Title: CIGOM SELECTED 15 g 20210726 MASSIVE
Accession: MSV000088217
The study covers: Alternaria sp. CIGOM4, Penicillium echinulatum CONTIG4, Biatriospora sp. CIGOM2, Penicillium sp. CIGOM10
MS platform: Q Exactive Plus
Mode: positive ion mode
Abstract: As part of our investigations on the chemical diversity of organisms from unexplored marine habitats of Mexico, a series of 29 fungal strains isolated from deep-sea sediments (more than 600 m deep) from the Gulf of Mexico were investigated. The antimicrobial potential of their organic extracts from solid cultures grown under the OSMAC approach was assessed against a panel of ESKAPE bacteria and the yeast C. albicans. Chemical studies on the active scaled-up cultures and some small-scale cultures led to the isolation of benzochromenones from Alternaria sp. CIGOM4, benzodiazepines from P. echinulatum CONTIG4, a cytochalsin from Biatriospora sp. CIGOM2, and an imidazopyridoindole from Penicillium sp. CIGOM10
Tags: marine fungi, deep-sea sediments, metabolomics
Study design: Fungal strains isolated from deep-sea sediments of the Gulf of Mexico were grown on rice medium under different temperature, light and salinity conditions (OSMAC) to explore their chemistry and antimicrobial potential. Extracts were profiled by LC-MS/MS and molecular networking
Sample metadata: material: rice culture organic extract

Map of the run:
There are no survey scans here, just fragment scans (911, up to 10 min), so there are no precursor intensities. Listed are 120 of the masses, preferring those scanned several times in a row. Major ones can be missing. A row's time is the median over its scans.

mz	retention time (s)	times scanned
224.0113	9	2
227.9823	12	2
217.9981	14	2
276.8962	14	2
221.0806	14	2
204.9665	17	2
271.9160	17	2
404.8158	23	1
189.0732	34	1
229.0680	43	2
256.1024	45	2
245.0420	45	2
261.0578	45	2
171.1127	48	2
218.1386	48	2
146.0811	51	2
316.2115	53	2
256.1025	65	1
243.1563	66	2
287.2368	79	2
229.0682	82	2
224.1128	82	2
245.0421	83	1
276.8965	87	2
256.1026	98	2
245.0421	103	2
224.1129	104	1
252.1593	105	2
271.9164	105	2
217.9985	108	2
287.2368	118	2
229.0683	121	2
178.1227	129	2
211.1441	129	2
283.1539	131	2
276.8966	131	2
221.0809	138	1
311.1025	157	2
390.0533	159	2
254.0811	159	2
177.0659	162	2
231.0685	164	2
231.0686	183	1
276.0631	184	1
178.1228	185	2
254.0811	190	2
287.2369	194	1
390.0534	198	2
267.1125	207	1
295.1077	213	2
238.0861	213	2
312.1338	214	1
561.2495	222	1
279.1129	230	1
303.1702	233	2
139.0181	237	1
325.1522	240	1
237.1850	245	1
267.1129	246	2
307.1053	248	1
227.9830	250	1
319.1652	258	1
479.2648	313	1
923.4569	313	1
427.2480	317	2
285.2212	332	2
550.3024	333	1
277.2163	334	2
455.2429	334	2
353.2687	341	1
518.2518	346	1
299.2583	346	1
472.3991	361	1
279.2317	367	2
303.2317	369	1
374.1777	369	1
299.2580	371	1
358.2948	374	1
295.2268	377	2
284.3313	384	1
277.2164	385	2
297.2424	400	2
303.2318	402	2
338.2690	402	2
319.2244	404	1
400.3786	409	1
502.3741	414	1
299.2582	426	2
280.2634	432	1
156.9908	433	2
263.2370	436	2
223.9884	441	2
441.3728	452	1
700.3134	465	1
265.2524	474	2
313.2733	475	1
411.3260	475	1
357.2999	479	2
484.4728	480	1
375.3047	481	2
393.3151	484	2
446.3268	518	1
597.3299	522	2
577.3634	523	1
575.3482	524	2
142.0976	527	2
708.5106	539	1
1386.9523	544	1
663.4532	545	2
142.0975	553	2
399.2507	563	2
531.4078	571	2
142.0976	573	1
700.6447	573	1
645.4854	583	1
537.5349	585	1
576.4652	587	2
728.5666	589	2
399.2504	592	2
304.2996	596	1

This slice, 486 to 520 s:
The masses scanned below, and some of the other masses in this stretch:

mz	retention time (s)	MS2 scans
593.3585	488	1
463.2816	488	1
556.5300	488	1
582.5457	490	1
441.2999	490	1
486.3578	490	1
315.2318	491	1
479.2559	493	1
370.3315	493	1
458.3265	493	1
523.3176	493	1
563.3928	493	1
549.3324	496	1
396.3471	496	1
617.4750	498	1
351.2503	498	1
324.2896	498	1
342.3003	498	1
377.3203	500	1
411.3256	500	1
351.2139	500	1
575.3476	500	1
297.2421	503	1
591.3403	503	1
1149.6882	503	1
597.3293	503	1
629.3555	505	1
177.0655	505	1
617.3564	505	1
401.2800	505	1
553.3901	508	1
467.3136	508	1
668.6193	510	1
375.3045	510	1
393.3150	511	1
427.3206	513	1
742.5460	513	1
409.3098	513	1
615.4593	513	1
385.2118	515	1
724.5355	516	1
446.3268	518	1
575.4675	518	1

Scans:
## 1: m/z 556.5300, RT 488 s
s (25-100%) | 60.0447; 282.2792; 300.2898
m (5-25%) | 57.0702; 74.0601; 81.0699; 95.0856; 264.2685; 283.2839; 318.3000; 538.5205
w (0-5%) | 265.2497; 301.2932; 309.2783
Likely the lipid Cer 34:0;O3 (C34H69NO4, [M+H]+).
Annotated peaks: 538.5205 C34H68NO3+ loss of H2O | 318.3000 C18H40NO3+ | 300.2898 C18H38NO2+ | 282.2792 C18H36NO+ | 264.2685 C18H34N+ | 95.0856 C7H11+ | 81.0699 C6H9+ | 74.0601 C3H8NO+ | 60.0447 C2H6NO+ | 57.0702 C4H9+

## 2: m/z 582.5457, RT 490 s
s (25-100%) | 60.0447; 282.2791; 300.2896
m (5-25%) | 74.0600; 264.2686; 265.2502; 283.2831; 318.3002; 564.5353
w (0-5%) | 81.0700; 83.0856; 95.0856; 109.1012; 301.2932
A weak lead: Cer 36:1;O3, C36H71NO4, [M+H]+.
Annotated peaks: 564.5353 C36H70NO3+ loss of H2O | 318.3002 C18H40NO3+ | 300.2896 C18H38NO2+ | 282.2791 C18H36NO+ | 264.2686 C18H34N+ | 109.1012 C8H13+ | 95.0856 C7H11+ | 83.0856 C6H11+ | 81.0700 C6H9+ | 74.0600 C3H8NO+ | 60.0447 C2H6NO+

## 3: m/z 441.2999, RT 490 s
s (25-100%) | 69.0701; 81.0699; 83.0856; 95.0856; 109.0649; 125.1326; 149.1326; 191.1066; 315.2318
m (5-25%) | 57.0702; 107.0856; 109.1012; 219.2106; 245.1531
Ion formula probably C28H41O4+.
Annotated peaks: 315.2318 C21H31O2+ | 245.1531 C16H21O2+ | 219.2106 C16H27+ | 191.1066 C12H15O2+ | 149.1326 C11H17+ | 125.1326 C9H17+ | 109.1012 C8H13+ | 109.0649 C7H9O+ | 107.0856 C8H11+ | 95.0856 C7H11+ | 83.0856 C6H11+ | 81.0699 C6H9+ | 69.0701 C5H9+ | 57.0702 C4H9+

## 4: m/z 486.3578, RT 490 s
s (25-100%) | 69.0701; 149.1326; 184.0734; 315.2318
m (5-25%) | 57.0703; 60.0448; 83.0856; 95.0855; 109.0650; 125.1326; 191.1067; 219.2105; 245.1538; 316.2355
The ion is best explained as C30H48NO4+.
Annotated peaks: 315.2318 C21H31O2+ | 245.1538 C16H21O2+ | 219.2105 C16H27+ | 191.1067 C12H15O2+ | 149.1326 C11H17+ | 125.1326 C9H17+ | 109.0650 C7H9O+ | 95.0855 C7H11+ | 83.0856 C6H11+ | 69.0701 C5H9+ | 60.0448 C2H6NO+ | 57.0703 C4H9+

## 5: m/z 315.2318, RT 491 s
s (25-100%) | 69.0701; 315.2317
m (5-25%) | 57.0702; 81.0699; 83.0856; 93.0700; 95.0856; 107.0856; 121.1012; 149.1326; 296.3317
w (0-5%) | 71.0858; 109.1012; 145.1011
Ion formula C21H31O2+; adduct and structure open.
Annotated peaks: 315.2317 precursor | 149.1326 C11H17+ | 145.1011 C11H13+ | 121.1012 C9H13+ | 109.1012 C8H13+ | 107.0856 C8H11+ | 95.0856 C7H11+ | 93.0700 C7H9+ | 83.0856 C6H11+ | 81.0699 C6H9+ | 71.0858 C5H11+ | 69.0701 C5H9+ | 57.0702 C4H9+

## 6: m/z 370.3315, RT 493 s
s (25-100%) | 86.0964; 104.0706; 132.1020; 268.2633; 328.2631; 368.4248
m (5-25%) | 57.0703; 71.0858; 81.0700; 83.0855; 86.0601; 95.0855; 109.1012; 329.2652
Ion formula C22H44NO3+; adduct and structure open. Likely class: Carboxylic acids and derivatives.
Annotated peaks: 268.2633 C17H34NO+ | 132.1020 C6H14NO2+ | 109.1012 C8H13+ | 104.0706 C4H10NO2+ | 95.0855 C7H11+ | 86.0964 C5H12N+ | 86.0601 C4H8NO+ | 83.0855 C6H11+ | 81.0700 C6H9+ | 71.0858 C5H11+ | 57.0703 C4H9+

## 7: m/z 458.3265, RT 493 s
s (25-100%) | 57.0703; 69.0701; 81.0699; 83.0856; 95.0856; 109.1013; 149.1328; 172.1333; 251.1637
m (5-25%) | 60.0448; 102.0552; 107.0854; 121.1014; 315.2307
Ion formula probably C28H44NO4+.
Annotated peaks: 251.1637 C15H23O3+ | 172.1333 C9H18NO2+ | 149.1328 C11H17+ | 121.1014 C9H13+ | 109.1013 C8H13+ | 107.0854 C8H11+ | 102.0552 C4H8NO2+ | 95.0856 C7H11+ | 83.0856 C6H11+ | 81.0699 C6H9+ | 69.0701 C5H9+ | 60.0448 C2H6NO+ | 57.0703 C4H9+

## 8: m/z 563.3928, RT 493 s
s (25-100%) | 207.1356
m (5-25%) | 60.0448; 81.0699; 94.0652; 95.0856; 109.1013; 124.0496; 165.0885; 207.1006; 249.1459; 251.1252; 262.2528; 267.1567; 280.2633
Low-mass fragments fit 109.1013 C8H13+, 95.0856 C7H11+, 94.0652 C6H8N+, 81.0699 C6H9+, 60.0448 C2H6NO+.

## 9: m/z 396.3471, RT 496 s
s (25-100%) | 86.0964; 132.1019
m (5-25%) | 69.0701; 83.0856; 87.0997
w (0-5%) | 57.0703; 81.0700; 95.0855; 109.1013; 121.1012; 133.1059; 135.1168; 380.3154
Likely formula C24H45NO3 ([M+H]+, ion C24H46NO3+).
Annotated peaks: 380.3154 C23H42NO3+ loss of CH4 | 132.1019 C6H14NO2+ | 86.0964 C5H12N+ | 83.0856 C6H11+ | 69.0701 C5H9+

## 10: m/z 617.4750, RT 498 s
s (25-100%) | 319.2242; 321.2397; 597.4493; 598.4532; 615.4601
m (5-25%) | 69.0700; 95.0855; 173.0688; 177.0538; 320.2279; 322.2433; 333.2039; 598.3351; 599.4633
Ion formula probably C36H66NaO6+.
Annotated peaks: 599.4633 C36H64NaO5+ loss of H2O | 333.2039 C18H30NaO4+ | 321.2397 C18H34NaO3+ | 319.2242 C18H32NaO3+ | 177.0538 C10H9O3+ | 95.0855 C7H11+ | 69.0700 C5H9+

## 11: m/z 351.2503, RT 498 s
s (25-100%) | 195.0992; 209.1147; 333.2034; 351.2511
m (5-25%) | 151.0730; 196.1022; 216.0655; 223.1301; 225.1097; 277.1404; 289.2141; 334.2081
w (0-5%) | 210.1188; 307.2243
Likely formula C19H36O4 ([M+Na]+, ion C19H36NaO4+).
Annotated peaks: 351.2511 precursor | 307.2243 C17H32NaO3+ loss of C2H4O | 289.2141 C17H30NaO2+ loss of C2H6O2 | 225.1097 C10H18NaO4+ | 223.1301 C11H20NaO3+ | 209.1147 C10H18NaO3+ | 195.0992 C9H16NaO3+ | 151.0730 C7H12NaO2+
Ranked candidates for C19H36O4 [M+Na]+: methyl 7-[3-(1-hydroxynonyl)oxiran-2-yl]heptanoate, CCCCCCCCC(O)C1OC1CCCCCCC(=O)OC, p=6% | something else, p=94%

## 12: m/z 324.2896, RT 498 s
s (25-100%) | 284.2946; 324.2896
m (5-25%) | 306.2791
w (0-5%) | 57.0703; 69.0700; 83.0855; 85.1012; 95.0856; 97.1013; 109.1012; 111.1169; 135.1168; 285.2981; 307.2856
Ion formula C20H38NO2+; adduct and structure open.
Annotated peaks: 324.2896 precursor | 306.2791 C20H36NO+ loss of H2O | 97.1013 C7H13+ | 95.0856 C7H11+ | 83.0855 C6H11+ | 69.0700 C5H9+

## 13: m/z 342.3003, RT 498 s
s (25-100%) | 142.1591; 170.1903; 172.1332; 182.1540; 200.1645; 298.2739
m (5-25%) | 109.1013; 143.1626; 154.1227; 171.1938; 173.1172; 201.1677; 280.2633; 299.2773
Ion formula probably C20H40NO3+.
Annotated peaks: 298.2739 C18H36NO2+ loss of C2H4O | 280.2633 C18H34NO+ loss of C2H6O2 | 200.1645 C11H22NO2+ | 182.1540 C11H20NO+ | 173.1172 C9H17O3+ | 172.1332 C9H18NO2+ | 170.1903 C11H24N+ | 154.1227 C9H16NO+ | 142.1591 C9H20N+ | 109.1013 C8H13+

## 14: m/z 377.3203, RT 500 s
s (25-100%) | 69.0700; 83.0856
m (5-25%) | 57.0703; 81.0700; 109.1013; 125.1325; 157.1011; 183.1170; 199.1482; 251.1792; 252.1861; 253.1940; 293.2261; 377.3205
Ion formula C28H41+; adduct and structure open. Likely class: Steroids and steroid derivatives.
Annotated peaks: 377.3205 precursor | 293.2261 C22H29+ loss of C6H12 | 251.1792 C19H23+ | 199.1482 C15H19+ | 183.1170 C14H15+ | 157.1011 C12H13+ | 125.1325 C9H17+ | 109.1013 C8H13+ | 83.0856 C6H11+ | 81.0700 C6H9+ | 69.0700 C5H9+ | 57.0703 C4H9+

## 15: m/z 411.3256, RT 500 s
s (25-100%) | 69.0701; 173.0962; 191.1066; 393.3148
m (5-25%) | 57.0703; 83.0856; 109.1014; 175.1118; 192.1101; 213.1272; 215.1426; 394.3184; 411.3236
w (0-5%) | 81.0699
Ion formula probably C28H43O2+. This ion alone may not settle the call.
Annotated peaks: 411.3236 precursor | 393.3148 C28H41O+ loss of H2O | 215.1426 C15H19O+ | 213.1272 C15H17O+ | 191.1066 C12H15O2+ | 175.1118 C12H15O+ | 173.0962 C12H13O+ | 109.1014 C8H13+ | 83.0856 C6H11+ | 81.0699 C6H9+ | 69.0701 C5H9+ | 57.0703 C4H9+

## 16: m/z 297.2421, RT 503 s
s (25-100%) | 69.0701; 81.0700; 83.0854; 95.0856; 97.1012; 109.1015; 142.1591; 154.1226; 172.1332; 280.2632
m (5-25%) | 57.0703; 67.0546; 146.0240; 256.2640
Ion formula C18H33O3+; adduct and structure open. Much of the strong signal is not assigned to this ion.

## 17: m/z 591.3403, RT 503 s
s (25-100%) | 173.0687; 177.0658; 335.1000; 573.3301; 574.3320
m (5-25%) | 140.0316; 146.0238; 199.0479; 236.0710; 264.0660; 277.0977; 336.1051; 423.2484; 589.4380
Neutral losses: H2O to 573.3301. Candidate ion formulas, none certain: C33H48N2NaO6+ 0.24; C28H52N2O9P+ 0.09.

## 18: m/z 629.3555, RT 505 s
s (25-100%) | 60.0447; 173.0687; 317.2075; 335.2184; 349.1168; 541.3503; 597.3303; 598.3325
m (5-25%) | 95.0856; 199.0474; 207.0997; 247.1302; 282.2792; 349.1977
Neutral losses: CH4O to 597.3303. Low-mass fragments fit 95.0856 C7H11+, 60.0447 C2H6NO+.

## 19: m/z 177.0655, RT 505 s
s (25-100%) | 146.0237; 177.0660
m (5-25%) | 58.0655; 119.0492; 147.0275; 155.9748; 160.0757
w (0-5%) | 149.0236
Likely formula C9H8N2O2 ([M+H]+, ion C9H9N2O2+).
Annotated peaks: 177.0660 precursor | 119.0492 C8H7O+ loss of CH2N2O
Ranked candidates for C9H8N2O2 [M+H]+: 3-methyl-1H-quinazoline-2,4-dione, Cn1c(=O)[nH]c2ccccc2c1=O, p=27% | something else, p=73%

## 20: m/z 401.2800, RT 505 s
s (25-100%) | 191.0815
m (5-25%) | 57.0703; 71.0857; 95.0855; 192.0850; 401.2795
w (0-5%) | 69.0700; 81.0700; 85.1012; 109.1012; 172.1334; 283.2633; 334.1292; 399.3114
Candidate ion formulas, none certain: C24H37N2O3+ 0.55. If right, neutral C24H36N2O3, [M+H]+. Assuming C24H37N2O3+: peaks explained: 191.0815 C10H11N2O2+, 172.1334 C9H18NO2+, 95.0855 C7H11+, 85.1012 C6H13+, 71.0857 C5H11+, 57.0703 C4H9+.

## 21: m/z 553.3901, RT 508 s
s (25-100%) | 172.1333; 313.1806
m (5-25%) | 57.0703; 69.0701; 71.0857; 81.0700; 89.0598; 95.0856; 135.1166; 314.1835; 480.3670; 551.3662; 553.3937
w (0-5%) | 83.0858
Low-mass fragments fit 172.1333 C9H18NO2+, 135.1166 C10H15+, 95.0856 C7H11+, 89.0598 C4H9O2+, 81.0700 C6H9+, 71.0857 C5H11+, 69.0701 C5H9+, 57.0703 C4H9+.

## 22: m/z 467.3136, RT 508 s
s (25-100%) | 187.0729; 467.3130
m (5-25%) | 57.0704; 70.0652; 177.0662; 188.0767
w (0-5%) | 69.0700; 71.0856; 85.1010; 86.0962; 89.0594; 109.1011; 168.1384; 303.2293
Low-mass fragments fit 89.0594 C4H9O2+, 86.0962 C5H12N+, 85.1010 C6H13+, 71.0856 C5H11+, 70.0652 C4H8N+, 69.0700 C5H9+, 57.0704 C4H9+.

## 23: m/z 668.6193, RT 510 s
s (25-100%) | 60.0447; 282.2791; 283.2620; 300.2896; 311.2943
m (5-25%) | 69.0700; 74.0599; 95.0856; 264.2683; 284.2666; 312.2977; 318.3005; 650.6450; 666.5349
Ion formula probably C41H82NO5+.
Annotated peaks: 318.3005 C18H40NO3+ | 311.2943 C20H39O2+ | 300.2896 C18H38NO2+ | 282.2791 C18H36NO+ | 264.2683 C18H34N+ | 95.0856 C7H11+ | 74.0599 C3H8NO+ | 69.0700 C5H9+ | 60.0447 C2H6NO+

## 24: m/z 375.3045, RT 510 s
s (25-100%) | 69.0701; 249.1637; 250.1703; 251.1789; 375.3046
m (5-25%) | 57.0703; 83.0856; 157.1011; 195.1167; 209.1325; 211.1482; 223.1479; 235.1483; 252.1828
Ion formula C28H39+; adduct and structure open.
Annotated peaks: 375.3046 precursor | 251.1789 C19H23+ | 249.1637 C19H21+ | 235.1483 C18H19+ | 223.1479 C17H19+ | 211.1482 C16H19+ | 209.1325 C16H17+ | 195.1167 C15H15+ | 157.1011 C12H13+ | 83.0856 C6H11+ | 69.0701 C5H9+ | 57.0703 C4H9+

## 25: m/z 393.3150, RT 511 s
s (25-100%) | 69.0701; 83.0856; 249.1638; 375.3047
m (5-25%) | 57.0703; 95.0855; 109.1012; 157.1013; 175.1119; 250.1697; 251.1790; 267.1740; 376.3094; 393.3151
Ion formula C28H41O+; adduct and structure open.
Annotated peaks: 393.3151 precursor | 375.3047 C28H39+ loss of H2O | 267.1740 C19H23O+ | 251.1790 C19H23+ | 249.1638 C19H21+ | 175.1119 C12H15O+ | 157.1013 C12H13+ | 109.1012 C8H13+ | 95.0855 C7H11+ | 83.0856 C6H11+ | 69.0701 C5H9+ | 57.0703 C4H9+

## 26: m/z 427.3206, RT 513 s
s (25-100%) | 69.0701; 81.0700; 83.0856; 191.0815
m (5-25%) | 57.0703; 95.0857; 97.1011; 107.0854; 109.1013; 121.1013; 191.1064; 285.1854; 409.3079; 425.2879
Ion formula C28H43O3+; adduct and structure open.
Annotated peaks: 285.1854 C19H25O2+ | 191.1064 C12H15O2+ | 121.1013 C9H13+ | 109.1013 C8H13+ | 107.0854 C8H11+ | 97.1011 C7H13+ | 95.0857 C7H11+ | 83.0856 C6H11+ | 81.0700 C6H9+ | 69.0701 C5H9+ | 57.0703 C4H9+

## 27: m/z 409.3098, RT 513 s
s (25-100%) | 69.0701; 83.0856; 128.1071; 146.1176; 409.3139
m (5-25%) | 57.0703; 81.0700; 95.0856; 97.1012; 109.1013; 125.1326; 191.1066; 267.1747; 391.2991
Ion formula C28H41O2+; adduct and structure open. Likely class: Steroids and steroid derivatives.
Annotated peaks: 409.3139 precursor | 391.2991 C28H39O+ loss of H2O | 267.1747 C19H23O+ | 191.1066 C12H15O2+ | 125.1326 C9H17+ | 109.1013 C8H13+ | 97.1012 C7H13+ | 95.0856 C7H11+ | 83.0856 C6H11+ | 81.0700 C6H9+ | 69.0701 C5H9+ | 57.0703 C4H9+

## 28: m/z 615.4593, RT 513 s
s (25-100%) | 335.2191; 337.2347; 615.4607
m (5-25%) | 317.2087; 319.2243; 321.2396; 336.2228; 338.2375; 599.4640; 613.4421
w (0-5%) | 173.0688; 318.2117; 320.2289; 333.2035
Likely formula C36H64O6 ([M+Na]+, ion C36H64NaO6+).
Annotated peaks: 615.4607 precursor | 337.2347 C18H34NaO4+ | 335.2191 C18H32NaO4+ | 333.2035 C18H30NaO4+ | 321.2396 C18H34NaO3+ | 319.2243 C18H32NaO3+ | 317.2087 C18H30NaO3+

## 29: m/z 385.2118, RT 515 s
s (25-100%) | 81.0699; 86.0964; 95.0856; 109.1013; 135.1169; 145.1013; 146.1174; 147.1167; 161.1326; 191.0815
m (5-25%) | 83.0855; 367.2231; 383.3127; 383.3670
Low-mass fragments fit 161.1326 C12H17+, 147.1167 C11H15+, 146.1174 C7H16NO2+, 145.1013 C11H13+, 135.1169 C10H15+, 109.1013 C8H13+, 95.0856 C7H11+, 86.0964 C5H12N+, 83.0855 C6H11+, 81.0699 C6H9+. Commonly read as 86.0964 (leucine or isoleucine immonium), though other structures fit. Candidate ion formulas, none certain: C22H29N2O4+ 0.48.

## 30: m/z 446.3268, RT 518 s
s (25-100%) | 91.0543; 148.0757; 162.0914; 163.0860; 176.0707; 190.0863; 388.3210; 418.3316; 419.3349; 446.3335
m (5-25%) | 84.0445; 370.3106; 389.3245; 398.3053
Ion formula C27H44NO4+; adduct and structure open.
Annotated peaks: 418.3316 C26H44NO3+ loss of CO | 398.3053 C26H40NO2+ loss of CH4O2 | 388.3210 C25H42NO2+ loss of C2H2O2 | 370.3106 C25H40NO+ loss of C2H4O3 | 190.0863 C11H12NO2+ | 176.0707 C10H10NO2+ | 162.0914 C10H12NO+ | 148.0757 C9H10NO+ | 91.0543 C7H7+ | 84.0445 C4H6NO+

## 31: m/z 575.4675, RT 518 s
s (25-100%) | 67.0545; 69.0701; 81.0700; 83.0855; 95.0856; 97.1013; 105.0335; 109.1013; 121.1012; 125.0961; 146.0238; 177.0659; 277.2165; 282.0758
Ion formula probably C36H63O5+. Likely class: Glycerolipids.
Annotated peaks: 277.2165 C18H29O2+ | 125.0961 C8H13O+ | 121.1012 C9H13+ | 109.1013 C8H13+ | 105.0335 C7H5O+ | 97.1013 C7H13+ | 95.0856 C7H11+ | 83.0855 C6H11+ | 81.0700 C6H9+ | 69.0701 C5H9+ | 67.0545 C5H7+

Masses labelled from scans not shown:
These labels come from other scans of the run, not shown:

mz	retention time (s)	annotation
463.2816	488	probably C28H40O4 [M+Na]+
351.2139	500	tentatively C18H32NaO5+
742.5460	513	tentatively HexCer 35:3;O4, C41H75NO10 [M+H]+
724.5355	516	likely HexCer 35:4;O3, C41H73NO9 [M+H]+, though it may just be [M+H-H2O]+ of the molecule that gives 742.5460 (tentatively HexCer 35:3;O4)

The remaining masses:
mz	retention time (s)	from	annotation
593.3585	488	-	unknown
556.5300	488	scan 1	likely Cer 34:0;O3, C34H69NO4 [M+H]+
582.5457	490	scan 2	tentatively Cer 36:1;O3, C36H71NO4 [M+H]+
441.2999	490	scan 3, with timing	probably [M+H]+ of the molecule that gives 463.2816 (C28H40O4)
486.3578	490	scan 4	C30H48NO4+
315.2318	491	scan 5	C21H31O2+
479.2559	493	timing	probably [M+K]+ of the molecule that gives 463.2816 (C28H40O4)
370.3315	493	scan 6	C22H44NO3+
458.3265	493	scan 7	tentatively C28H44NO4+
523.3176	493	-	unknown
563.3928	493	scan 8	unknown
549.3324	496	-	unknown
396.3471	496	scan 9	probably C24H45NO3 [M+H]+
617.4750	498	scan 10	tentatively C36H66NaO6+
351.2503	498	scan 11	probably C19H36O4 [M+Na]+
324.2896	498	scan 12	C20H38NO2+
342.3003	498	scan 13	tentatively C20H40NO3+
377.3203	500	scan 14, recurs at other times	C28H41+ (perhaps background, or a peak's tail)
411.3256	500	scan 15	tentatively C28H43O2+
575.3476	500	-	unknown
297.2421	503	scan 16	probably C18H33O3+ (the spectrum may be mixed)
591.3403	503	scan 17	unknown
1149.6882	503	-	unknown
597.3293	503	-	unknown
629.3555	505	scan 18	unknown
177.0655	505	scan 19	probably C9H8N2O2 [M+H]+
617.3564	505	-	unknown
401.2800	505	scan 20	unknown
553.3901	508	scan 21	unknown
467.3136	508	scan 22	unknown
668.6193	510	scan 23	tentatively C41H82NO5+
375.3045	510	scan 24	C28H39+
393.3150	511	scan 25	C28H41O+
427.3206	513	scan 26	C28H43O3+
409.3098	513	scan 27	C28H41O2+
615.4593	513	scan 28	probably C36H64O6 [M+Na]+
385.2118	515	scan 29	unknown
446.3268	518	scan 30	C27H44NO4+
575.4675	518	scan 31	tentatively C36H63O5+

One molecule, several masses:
- At 488 s, 3 masses probably come from one molecule, C28H40O4: 463.2816 [M+Na]+, 441.2999 [M+H]+ and 479.2559 [M+K]+.